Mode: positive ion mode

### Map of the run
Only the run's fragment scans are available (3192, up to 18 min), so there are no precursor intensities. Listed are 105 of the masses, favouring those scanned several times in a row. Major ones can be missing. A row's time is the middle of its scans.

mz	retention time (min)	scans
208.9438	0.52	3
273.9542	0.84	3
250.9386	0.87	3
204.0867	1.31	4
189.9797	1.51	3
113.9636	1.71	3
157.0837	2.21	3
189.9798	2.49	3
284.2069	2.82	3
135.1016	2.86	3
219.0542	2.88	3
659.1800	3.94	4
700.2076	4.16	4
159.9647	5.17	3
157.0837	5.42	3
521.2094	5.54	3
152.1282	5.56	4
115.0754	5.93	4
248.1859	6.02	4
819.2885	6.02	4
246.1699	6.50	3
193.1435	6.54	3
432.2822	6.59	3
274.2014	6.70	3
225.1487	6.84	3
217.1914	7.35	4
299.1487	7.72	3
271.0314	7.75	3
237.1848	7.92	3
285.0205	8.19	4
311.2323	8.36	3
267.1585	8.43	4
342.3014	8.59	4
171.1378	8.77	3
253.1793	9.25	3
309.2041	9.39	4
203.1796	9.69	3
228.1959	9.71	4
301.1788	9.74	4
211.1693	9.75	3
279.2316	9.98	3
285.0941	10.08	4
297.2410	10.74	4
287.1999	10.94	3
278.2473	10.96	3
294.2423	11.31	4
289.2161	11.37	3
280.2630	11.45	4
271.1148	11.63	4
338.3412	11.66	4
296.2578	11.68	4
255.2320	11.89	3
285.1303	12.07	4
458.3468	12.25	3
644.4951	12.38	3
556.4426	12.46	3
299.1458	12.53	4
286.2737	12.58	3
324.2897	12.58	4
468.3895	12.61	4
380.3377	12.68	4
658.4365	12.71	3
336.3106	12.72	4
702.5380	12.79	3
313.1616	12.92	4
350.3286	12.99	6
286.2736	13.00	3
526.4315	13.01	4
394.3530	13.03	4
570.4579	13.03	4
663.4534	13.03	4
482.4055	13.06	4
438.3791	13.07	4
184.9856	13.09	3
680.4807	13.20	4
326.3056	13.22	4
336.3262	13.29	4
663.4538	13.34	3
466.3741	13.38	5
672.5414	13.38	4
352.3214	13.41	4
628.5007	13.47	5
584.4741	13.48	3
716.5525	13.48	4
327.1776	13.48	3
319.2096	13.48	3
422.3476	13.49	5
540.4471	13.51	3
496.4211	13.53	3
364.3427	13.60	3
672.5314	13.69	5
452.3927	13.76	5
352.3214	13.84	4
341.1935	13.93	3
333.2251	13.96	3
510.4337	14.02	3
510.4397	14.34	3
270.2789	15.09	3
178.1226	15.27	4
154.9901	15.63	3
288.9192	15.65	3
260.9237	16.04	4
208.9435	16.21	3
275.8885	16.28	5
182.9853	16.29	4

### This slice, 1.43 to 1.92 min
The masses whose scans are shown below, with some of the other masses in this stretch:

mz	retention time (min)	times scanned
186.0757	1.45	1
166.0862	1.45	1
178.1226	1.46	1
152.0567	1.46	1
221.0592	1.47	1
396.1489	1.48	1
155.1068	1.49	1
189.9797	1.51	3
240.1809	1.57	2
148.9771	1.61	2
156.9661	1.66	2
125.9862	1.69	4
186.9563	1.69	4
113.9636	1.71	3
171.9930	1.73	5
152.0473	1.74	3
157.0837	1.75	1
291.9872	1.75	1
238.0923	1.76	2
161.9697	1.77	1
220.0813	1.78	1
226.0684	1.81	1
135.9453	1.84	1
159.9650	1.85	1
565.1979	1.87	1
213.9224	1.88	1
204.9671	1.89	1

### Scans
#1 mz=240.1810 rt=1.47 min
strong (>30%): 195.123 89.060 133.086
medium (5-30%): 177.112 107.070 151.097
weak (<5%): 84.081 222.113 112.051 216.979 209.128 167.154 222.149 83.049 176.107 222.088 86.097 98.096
Likely 3,6,9,12-Tetraoxatetradecan-1-ol, CCOCCOCCOCCOCCO (C10H22O5, [M+NH4]+). (p = 0.71).
Fragment ions: m/z 89.060 C4H9O2+; m/z 107.070 C4H11O3+ (*OCCOCCO); m/z 151.097 C6H15O4+ (*OCCOCCOCCO); m/z 177.112 C8H17O4+; m/z 195.123 C8H19O5+ (loss of C2H7N)
Chance of each structure for C10H22O5 [M+NH4]+: 3,6,9,12-Tetraoxatetradecan-1-ol, CCOCCOCCOCCOCCO: 71%; not listed: 29%

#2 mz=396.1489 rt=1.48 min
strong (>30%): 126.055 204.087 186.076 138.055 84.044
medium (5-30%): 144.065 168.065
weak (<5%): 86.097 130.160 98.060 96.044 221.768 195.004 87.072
Ion C15H26NO11+, likely [M+H]+ of C15H25NO11; structure open. (p = 0.74). Class: Organooxygen compounds.
Fragment ions: m/z 84.044 C4H6NO+; m/z 86.097 C5H12N+; m/z 126.055 C6H8NO2+; m/z 138.055 C7H8NO2+; m/z 144.065 C6H10NO3+; m/z 168.065 C8H10NO3+; m/z 186.076 C8H12NO4+; m/z 204.087 C8H14NO5+
Chance of each structure for C15H25NO11 [M+H]+: CC(=O)NC1C(OC2C(C(=O)O)OC(C)C(O)C2O)OC(CO)C(O)C1O: 34%; not listed: 66%

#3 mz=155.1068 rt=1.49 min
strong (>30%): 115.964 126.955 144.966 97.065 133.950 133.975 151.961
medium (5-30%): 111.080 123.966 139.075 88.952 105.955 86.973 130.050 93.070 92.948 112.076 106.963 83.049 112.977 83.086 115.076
Tentative composition C9H15O2+. Some main peaks are unassigned, so the spectrum may be mixed.

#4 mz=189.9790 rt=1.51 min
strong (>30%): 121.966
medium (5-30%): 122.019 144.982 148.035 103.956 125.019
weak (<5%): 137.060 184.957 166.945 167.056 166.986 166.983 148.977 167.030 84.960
Likely inorganic or metal-containing ion. (p = 0.80)

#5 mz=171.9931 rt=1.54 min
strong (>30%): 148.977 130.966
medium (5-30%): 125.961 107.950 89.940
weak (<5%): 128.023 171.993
Likely inorganic or metal-containing ion. (p = 0.80)

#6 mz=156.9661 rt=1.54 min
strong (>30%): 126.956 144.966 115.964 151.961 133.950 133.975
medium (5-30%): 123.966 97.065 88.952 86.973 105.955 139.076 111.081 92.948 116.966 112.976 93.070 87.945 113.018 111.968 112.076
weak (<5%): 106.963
Likely inorganic or metal-containing ion. (p = 0.80)

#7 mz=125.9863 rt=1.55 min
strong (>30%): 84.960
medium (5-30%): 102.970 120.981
Probably not a sample metabolite as such: calcium adduct ion, CaC3H4NO2+. (p = 0.65)

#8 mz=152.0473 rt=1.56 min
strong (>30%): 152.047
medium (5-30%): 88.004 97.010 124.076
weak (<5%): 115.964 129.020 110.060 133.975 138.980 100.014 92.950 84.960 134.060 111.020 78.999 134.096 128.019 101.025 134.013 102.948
Tentative composition C6H11KNO+. This ion alone may not settle the call.

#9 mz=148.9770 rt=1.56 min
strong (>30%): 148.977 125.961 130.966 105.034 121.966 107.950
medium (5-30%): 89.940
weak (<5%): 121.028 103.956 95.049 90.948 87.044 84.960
Likely inorganic or metal-containing ion. (p = 0.80)

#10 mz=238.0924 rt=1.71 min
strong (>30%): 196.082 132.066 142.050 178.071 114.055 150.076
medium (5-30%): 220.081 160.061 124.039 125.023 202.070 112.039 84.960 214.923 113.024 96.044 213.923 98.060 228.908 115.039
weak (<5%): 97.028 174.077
Ion C8H16NO7+, likely [M+H]+ of C8H15NO7; structure open. (p = 0.98). Class: Carboxylic acids and derivatives.
Fragment ions: m/z 96.044 C5H6NO+; m/z 97.028 C5H5O2+; m/z 98.060 C5H8NO+; m/z 112.039 C5H6NO2+; m/z 113.024 C5H5O3+; m/z 114.055 C5H8NO2+; m/z 115.039 C5H7O3+; m/z 124.039 C6H6NO2+; m/z 125.023 C6H5O3+; m/z 132.066 C5H10NO3+; m/z 142.050 C6H8NO3+; m/z 150.076 C5H12NO4+ (loss of C3H4O3); m/z 160.061 C6H10NO4+ (loss of C2H6O3); m/z 178.071 C6H12NO5+ (loss of C2H4O2); m/z 196.082 C6H14NO6+ (loss of C2H2O); m/z 202.070 C8H12NO5+ (loss of 2 H2O); m/z 220.081 C8H14NO6+ (loss of H2O)
Chance of each structure for C8H15NO7 [M+H]+: N-acetyl-glucosaminic acid, CC(=O)NC(C(=O)O)C(O)C(O)C(O)CO: 27%; CC(=O)OC(C(N)C(=O)O)C(O)C(O)CO (in silico): 4%; CC(=O)OC(C(O)CO)C(O)C(N)C(=O)O (in silico): 4%; not listed: 65%

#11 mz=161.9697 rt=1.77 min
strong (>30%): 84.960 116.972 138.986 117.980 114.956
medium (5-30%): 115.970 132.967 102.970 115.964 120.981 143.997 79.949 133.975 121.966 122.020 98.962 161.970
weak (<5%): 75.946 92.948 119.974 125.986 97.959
Likely inorganic or metal-containing ion. (p = 0.80)

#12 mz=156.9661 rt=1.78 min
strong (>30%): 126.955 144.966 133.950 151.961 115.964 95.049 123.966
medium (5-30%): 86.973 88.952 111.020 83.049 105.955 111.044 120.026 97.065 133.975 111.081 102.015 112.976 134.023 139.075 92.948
Likely inorganic or metal-containing ion. This scan alone may not settle the call. (p = 0.78)

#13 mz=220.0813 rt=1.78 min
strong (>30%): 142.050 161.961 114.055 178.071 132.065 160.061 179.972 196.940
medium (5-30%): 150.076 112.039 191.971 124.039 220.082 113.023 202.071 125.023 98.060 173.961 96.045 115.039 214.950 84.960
Elutes with scan 10, and the two masses fit one molecule, C8H15NO7, as [M+H]+ there and [M+H-H2O]+ here. So this ion is probably C8H14NO6+.
Fragment ions: m/z 96.045 C5H6NO+; m/z 98.060 C5H8NO+; m/z 112.039 C5H6NO2+; m/z 113.023 C5H5O3+; m/z 114.055 C5H8NO2+; m/z 115.039 C5H7O3+; m/z 124.039 C6H6NO2+; m/z 125.023 C6H5O3+; m/z 132.065 C5H10NO3+ (loss of C3H4O3); m/z 142.050 C6H8NO3+ (loss of C2H6O3); m/z 150.076 C5H12NO4+ (loss of C3H2O2); m/z 160.061 C6H10NO4+ (loss of C2H4O2); m/z 178.071 C6H12NO5+ (loss of C2H2O); m/z 202.071 C8H12NO5+ (loss of H2O); m/z 220.082 precursor

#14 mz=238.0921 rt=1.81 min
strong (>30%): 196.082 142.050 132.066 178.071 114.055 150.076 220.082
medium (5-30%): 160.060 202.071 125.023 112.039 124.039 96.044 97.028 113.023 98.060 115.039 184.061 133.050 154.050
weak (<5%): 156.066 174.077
Ion C8H16NO7+, likely [M+H]+ of C8H15NO7; structure open. (p = 0.99). Class: Carboxylic acids and derivatives.
Fragment ions: m/z 96.044 C5H6NO+; m/z 97.028 C5H5O2+; m/z 98.060 C5H8NO+; m/z 112.039 C5H6NO2+; m/z 113.023 C5H5O3+; m/z 114.055 C5H8NO2+; m/z 115.039 C5H7O3+; m/z 124.039 C6H6NO2+; m/z 125.023 C6H5O3+; m/z 132.066 C5H10NO3+; m/z 133.050 C5H9O4+; m/z 142.050 C6H8NO3+; m/z 150.076 C5H12NO4+ (loss of C3H4O3); m/z 154.050 C7H8NO3+; m/z 156.066 C7H10NO3+; m/z 160.060 C6H10NO4+ (loss of C2H6O3); m/z 174.077 C7H12NO4+ (loss of CH2O2 + H2O); m/z 178.071 C6H12NO5+ (loss of C2H4O2); m/z 184.061 C8H10NO4+ (loss of 3 H2O); m/z 196.082 C6H14NO6+ (loss of C2H2O); m/z 202.071 C8H12NO5+ (loss of 2 H2O); m/z 220.082 C8H14NO6+ (loss of H2O)
Chance of each structure for C8H15NO7 [M+H]+: N-acetyl-glucosaminic acid, CC(=O)NC(C(=O)O)C(O)C(O)C(O)CO: 27%; CC(=O)OC(C(N)C(=O)O)C(O)C(O)CO (in silico): 4%; CC(=O)OC(C(O)CO)C(O)C(N)C(=O)O (in silico): 4%; not listed: 65%

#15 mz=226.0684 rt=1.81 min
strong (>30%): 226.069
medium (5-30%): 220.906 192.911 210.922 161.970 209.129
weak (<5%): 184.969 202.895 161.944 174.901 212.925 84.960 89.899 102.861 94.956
Composition C8H13NNaO5+; not identified further. This ion alone may not settle the call.

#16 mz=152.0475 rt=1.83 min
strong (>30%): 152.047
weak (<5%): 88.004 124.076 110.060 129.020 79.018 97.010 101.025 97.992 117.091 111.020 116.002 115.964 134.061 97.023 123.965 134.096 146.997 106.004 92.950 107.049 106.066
By mass alone: 79.018 C5H3O+. No confident formula. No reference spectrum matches.

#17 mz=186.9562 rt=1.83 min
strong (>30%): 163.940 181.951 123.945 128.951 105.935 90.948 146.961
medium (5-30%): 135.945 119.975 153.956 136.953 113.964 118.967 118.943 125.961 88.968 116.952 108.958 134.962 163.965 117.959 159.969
Likely inorganic or metal-containing ion. (p = 0.80)

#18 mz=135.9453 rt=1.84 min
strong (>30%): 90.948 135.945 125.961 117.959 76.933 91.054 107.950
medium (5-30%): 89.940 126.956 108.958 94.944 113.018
Likely inorganic or metal-containing ion. (p = 0.80)

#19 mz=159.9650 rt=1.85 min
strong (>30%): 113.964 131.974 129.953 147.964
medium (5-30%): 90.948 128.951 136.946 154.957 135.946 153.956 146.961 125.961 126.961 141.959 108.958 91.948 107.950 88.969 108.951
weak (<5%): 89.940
Likely inorganic or metal-containing ion. (p = 0.80)

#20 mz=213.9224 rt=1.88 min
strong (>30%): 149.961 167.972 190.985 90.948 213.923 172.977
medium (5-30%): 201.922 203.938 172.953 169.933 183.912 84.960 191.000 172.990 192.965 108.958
Likely inorganic or metal-containing ion. (p = 0.80)

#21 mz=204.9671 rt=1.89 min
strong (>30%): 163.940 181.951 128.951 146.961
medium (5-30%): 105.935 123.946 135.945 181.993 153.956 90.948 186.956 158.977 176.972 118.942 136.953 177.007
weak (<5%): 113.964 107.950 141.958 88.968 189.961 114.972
Likely inorganic or metal-containing ion. (p = 0.80)

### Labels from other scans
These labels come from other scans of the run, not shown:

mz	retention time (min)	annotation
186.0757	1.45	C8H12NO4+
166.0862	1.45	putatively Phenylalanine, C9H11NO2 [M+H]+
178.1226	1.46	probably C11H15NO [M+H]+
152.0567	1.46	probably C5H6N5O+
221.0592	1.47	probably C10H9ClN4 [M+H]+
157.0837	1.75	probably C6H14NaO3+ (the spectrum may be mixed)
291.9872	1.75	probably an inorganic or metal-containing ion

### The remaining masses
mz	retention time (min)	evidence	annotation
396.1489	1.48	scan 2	probably C15H25NO11 [M+H]+
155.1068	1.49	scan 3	tentatively C9H15O2+ (the spectrum may be mixed)
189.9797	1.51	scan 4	probably an inorganic or metal-containing ion
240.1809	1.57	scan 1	likely 3,6,9,12-Tetraoxatetradecan-1-ol, C10H22O5 [M+NH4]+, usually a lab contaminant
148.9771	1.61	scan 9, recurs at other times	probably an inorganic or metal-containing ion (perhaps background, or a peak's tail)
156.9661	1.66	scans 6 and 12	probably an inorganic or metal-containing ion
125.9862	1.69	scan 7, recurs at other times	probably a calcium adduct ion (perhaps background, or a peak's tail)
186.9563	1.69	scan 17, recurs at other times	probably an inorganic or metal-containing ion (perhaps background, or a peak's tail)
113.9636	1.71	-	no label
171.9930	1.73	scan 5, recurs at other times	probably an inorganic or metal-containing ion (perhaps background, or a peak's tail)
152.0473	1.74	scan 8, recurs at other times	tentatively C6H11KNO+ (perhaps background, or a peak's tail)
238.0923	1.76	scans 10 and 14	probably C8H15NO7 [M+H]+
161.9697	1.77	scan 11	probably an inorganic or metal-containing ion
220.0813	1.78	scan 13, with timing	probably [M+H-H2O]+ of the molecule that gives 238.0923 (C8H15NO7)
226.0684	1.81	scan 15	probably C8H13NNaO5+
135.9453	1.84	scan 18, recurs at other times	probably an inorganic or metal-containing ion (perhaps background, or a peak's tail)
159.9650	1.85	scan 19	probably an inorganic or metal-containing ion
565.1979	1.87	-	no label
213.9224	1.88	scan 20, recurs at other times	probably an inorganic or metal-containing ion (perhaps background, or a peak's tail)
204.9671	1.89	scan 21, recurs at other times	probably an inorganic or metal-containing ion (perhaps background, or a peak's tail)

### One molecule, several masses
- At 1.76 min, 2 masses probably come from one molecule, C8H15NO7: 238.0923 [M+H]+ and 220.0813 [M+H-H2O]+.